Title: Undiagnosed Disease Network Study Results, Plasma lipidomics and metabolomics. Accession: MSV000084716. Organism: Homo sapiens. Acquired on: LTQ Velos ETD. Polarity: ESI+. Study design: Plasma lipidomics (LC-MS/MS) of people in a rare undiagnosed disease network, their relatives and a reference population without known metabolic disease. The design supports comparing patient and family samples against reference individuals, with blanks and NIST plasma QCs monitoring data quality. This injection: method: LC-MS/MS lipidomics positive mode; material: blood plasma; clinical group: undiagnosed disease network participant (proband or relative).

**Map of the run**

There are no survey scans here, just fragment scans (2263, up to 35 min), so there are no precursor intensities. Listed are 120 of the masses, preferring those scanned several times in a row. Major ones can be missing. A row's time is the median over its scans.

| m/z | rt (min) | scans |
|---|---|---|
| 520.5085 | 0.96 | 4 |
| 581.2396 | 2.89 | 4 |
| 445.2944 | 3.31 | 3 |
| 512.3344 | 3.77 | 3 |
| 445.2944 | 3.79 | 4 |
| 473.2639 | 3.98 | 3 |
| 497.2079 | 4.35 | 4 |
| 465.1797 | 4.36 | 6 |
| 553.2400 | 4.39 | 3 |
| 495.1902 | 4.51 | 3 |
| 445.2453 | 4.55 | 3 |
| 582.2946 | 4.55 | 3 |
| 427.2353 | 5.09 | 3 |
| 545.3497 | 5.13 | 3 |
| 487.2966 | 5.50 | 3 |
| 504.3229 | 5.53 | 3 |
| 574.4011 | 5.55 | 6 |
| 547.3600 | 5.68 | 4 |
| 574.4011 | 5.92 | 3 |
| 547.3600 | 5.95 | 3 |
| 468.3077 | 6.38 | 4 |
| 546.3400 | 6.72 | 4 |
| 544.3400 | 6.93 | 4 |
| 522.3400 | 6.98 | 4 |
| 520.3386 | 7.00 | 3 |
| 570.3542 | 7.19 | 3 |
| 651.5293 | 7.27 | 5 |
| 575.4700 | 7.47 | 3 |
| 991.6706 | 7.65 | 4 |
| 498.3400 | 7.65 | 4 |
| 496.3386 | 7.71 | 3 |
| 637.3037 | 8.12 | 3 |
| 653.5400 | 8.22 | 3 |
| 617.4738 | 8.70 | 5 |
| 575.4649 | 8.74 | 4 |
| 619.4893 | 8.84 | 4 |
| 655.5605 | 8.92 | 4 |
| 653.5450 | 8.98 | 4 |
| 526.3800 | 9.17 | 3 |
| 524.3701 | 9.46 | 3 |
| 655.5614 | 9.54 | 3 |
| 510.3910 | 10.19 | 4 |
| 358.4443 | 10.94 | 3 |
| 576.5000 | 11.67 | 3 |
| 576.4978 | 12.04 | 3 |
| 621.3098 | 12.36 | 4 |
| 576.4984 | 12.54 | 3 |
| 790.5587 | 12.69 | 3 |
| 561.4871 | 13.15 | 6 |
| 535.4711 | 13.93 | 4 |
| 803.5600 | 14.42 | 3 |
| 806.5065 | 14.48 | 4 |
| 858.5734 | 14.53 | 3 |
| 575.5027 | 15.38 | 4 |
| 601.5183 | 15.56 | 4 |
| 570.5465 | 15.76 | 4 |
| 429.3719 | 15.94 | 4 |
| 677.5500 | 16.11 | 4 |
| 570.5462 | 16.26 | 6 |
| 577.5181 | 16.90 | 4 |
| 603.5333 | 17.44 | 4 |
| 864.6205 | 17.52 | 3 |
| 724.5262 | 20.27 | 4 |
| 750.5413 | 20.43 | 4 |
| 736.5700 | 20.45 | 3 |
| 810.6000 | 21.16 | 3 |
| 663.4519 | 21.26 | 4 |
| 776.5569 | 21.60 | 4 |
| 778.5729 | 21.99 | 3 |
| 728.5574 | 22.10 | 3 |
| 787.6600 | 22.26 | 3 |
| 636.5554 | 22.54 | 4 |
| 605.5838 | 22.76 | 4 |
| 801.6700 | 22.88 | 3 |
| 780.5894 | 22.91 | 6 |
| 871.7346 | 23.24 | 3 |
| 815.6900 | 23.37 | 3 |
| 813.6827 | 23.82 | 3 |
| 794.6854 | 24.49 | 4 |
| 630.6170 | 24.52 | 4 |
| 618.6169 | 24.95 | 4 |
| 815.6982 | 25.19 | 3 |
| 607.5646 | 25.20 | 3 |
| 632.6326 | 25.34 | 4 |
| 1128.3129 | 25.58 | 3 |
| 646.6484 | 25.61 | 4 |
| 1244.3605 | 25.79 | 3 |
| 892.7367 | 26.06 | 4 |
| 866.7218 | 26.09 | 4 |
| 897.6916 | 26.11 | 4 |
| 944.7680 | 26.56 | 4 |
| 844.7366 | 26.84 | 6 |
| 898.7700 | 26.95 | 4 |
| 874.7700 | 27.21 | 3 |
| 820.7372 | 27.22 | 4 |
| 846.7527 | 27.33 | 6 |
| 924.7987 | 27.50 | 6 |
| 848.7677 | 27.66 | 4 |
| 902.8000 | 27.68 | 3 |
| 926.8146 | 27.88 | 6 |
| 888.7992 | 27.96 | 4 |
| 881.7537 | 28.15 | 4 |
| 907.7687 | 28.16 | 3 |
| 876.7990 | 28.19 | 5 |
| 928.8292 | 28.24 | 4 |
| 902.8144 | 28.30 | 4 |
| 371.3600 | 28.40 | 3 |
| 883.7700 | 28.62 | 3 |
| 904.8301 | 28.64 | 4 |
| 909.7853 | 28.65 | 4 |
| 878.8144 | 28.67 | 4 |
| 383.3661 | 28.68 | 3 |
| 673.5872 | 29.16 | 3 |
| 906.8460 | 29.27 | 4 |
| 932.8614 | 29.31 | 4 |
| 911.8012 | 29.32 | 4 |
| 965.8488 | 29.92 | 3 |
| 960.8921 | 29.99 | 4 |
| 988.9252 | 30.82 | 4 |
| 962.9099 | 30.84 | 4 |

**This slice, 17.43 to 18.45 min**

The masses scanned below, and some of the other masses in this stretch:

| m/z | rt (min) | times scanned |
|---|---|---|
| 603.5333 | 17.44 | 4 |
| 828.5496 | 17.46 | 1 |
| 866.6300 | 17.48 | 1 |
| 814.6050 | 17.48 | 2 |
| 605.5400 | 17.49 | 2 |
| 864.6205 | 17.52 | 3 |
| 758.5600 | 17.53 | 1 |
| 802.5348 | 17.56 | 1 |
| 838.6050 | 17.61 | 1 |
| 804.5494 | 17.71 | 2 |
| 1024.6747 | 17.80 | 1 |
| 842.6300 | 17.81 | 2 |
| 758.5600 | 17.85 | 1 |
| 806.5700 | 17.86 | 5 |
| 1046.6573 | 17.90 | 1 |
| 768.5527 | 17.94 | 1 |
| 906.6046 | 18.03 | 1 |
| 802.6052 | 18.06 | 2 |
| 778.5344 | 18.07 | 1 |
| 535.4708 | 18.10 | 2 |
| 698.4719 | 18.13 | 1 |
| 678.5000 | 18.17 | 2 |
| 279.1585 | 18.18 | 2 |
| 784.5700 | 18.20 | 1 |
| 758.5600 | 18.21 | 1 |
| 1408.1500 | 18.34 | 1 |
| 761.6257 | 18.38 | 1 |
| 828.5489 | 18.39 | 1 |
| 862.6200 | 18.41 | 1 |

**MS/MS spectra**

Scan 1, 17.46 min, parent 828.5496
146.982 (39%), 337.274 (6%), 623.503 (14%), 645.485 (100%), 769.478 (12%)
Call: Ion C46H80NNaO8P+, likely [M+Na]+ of C46H80NO8P; structure open. Likely class: Glycerophospholipids.
Annotated peaks:
  769.478: C43H71NaO8P+ loss of C3H9N
  623.503: C41H67O4+
  337.274: C21H37O3+
  146.982: C2H5NaO4P+

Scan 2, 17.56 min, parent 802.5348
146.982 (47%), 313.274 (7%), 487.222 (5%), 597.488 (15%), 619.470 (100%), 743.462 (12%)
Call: Ion C44H78NNaO8P+, likely [M+Na]+ of C44H78NO8P; structure open. Likely class: Glycerophospholipids.
Annotated peaks:
  743.462: C41H69NaO8P+ loss of C3H9N
  597.488: C39H65O4+
  487.222: C25H37NaO6P+
  313.274: C19H37O3+
  146.982: C2H5NaO4P+

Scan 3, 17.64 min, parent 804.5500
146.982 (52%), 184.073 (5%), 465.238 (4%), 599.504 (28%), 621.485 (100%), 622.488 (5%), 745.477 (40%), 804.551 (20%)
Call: Ion C44H80NNaO8P+, likely [M+Na]+ of C44H80NO8P; structure open. Likely class: Glycerophospholipids.
Annotated peaks:
  804.551: C44H80NNaO8P+ (precursor)
  745.477: C41H71NaO8P+ loss of C3H9N
  599.504: C39H67O4+
  465.238: C23H39NaO6P+
  146.982: C2H5NaO4P+

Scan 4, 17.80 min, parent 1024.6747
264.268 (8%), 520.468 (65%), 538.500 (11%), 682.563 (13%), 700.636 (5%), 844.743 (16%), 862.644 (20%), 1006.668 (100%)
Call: Ion formula probably C52H98NO18+. A better scan would help confirm this.
Annotated peaks:
  1006.668: C52H96NO17+ loss of H2O
  682.563: C40H76NO7+
  264.268: C18H34N+

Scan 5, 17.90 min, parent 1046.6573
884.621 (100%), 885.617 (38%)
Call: Ion formula probably C52H97NNaO18+. This ion alone may not settle the call.
Annotated peaks:
  885.617: C48H87NO13+•

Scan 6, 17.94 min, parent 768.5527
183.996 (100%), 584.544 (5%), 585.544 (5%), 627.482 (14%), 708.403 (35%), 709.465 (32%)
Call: Ion formula probably C43H79NO8P+. A better scan would help confirm this.

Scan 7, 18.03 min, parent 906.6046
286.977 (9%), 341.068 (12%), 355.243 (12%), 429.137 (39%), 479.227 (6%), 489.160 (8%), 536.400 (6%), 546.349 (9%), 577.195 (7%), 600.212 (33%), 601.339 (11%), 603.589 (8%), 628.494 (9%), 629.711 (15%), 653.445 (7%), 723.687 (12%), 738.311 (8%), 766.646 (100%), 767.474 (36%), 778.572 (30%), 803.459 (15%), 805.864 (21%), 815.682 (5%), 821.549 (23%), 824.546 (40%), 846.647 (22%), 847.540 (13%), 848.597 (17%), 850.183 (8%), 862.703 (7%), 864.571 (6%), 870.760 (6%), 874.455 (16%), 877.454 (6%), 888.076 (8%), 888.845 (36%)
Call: Ion formula probably C47H89NO13P+.

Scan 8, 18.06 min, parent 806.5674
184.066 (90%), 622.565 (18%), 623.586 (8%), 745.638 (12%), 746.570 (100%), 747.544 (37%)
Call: Ion formula probably C46H81NO8P+. A better scan would help confirm this.

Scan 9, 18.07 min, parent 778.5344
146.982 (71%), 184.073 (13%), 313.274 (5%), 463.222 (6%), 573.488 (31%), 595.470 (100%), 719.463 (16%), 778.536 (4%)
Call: Ion formula probably C42H78NNaO8P+. Likely class: Glycerophospholipids.
Annotated peaks:
  778.536: C42H78NNaO8P+ (precursor)
  719.463: C39H69NaO8P+ loss of C3H9N
  573.488: C37H65O4+
  463.222: C23H37NaO6P+
  313.274: C19H37O3+
  146.982: C2H5NaO4P+

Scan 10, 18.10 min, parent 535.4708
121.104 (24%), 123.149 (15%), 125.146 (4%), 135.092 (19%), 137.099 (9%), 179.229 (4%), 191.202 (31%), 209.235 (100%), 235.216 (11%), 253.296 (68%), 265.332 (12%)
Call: The ion is C34H63O4+. A better scan would help confirm this. Some main peaks are unassigned, so the spectrum may be mixed.

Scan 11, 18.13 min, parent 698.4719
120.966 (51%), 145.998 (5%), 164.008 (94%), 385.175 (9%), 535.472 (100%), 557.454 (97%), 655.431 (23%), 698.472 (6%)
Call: Ion C36H70NNaO8P+, likely [M+Na]+ of C36H70NO8P; structure open. Likely class: Glycerophospholipids.
Annotated peaks:
  698.472: C36H70NNaO8P+ (precursor)
  655.431: C34H65NaO8P+ loss of C2H5N
  557.454: C34H62NaO4+
  535.472: C34H63O4+
  385.175: C17H31NaO6P+
  164.008: C2H8NNaO4P+
  145.998: C2H6NNaO3P+

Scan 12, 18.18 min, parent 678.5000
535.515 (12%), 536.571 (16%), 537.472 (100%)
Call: Reads as inorganic or metal-containing ion. A better scan would help confirm this.

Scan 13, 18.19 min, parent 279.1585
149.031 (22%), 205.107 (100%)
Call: Ion formula probably C16H23O4+. Some main peaks are unassigned, so the spectrum may be mixed.

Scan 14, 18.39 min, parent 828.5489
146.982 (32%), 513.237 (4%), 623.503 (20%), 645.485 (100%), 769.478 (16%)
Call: Ion C46H80NNaO8P+, likely [M+Na]+ of C46H80NO8P; structure open. Likely class: Glycerophospholipids.
Annotated peaks:
  769.478: C43H71NaO8P+ loss of C3H9N
  623.503: C41H67O4+
  513.237: C27H39NaO6P+
  146.982: C2H5NaO4P+

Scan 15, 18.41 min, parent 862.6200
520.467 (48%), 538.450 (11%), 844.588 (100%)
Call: Ion formula probably C46H88NO13+. Likely class: Sphingolipids. A better scan would help confirm this.
Annotated peaks:
  844.588: C46H84O13+•

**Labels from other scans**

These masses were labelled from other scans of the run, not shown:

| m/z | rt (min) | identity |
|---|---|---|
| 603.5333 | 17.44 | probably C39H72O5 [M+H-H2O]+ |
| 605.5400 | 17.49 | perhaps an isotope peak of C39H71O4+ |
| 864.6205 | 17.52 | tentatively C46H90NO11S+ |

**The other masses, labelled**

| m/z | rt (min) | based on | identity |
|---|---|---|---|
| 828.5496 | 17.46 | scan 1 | probably C46H80NO8P [M+Na]+ |
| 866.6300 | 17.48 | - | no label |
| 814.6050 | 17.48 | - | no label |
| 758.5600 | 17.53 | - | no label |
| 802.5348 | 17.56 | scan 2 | probably C44H78NO8P [M+Na]+ |
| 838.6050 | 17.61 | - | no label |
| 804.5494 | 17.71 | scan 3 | probably C44H80NO8P [M+Na]+ |
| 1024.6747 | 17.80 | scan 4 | tentatively C52H98NO18+ |
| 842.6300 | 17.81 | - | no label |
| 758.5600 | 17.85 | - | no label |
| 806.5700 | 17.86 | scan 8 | tentatively C46H81NO8P+ |
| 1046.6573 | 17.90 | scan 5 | tentatively C52H97NNaO18+ |
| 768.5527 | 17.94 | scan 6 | tentatively C43H79NO8P+ |
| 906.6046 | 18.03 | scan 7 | tentatively C47H89NO13P+ |
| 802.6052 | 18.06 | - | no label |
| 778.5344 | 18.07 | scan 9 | tentatively C42H78NNaO8P+ |
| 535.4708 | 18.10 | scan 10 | probably C34H63O4+ (the spectrum may be mixed) |
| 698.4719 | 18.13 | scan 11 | probably C36H70NO8P [M+Na]+ |
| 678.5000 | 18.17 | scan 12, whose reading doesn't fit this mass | no label |
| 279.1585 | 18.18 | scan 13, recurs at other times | tentatively C16H23O4+ (the spectrum may be mixed) (perhaps background, or a peak's tail) |
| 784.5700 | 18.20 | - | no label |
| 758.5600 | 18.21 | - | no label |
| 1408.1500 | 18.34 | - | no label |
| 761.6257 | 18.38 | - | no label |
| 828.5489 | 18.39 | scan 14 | probably C46H80NO8P [M+Na]+ |
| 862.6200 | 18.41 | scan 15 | tentatively C46H88NO13+ |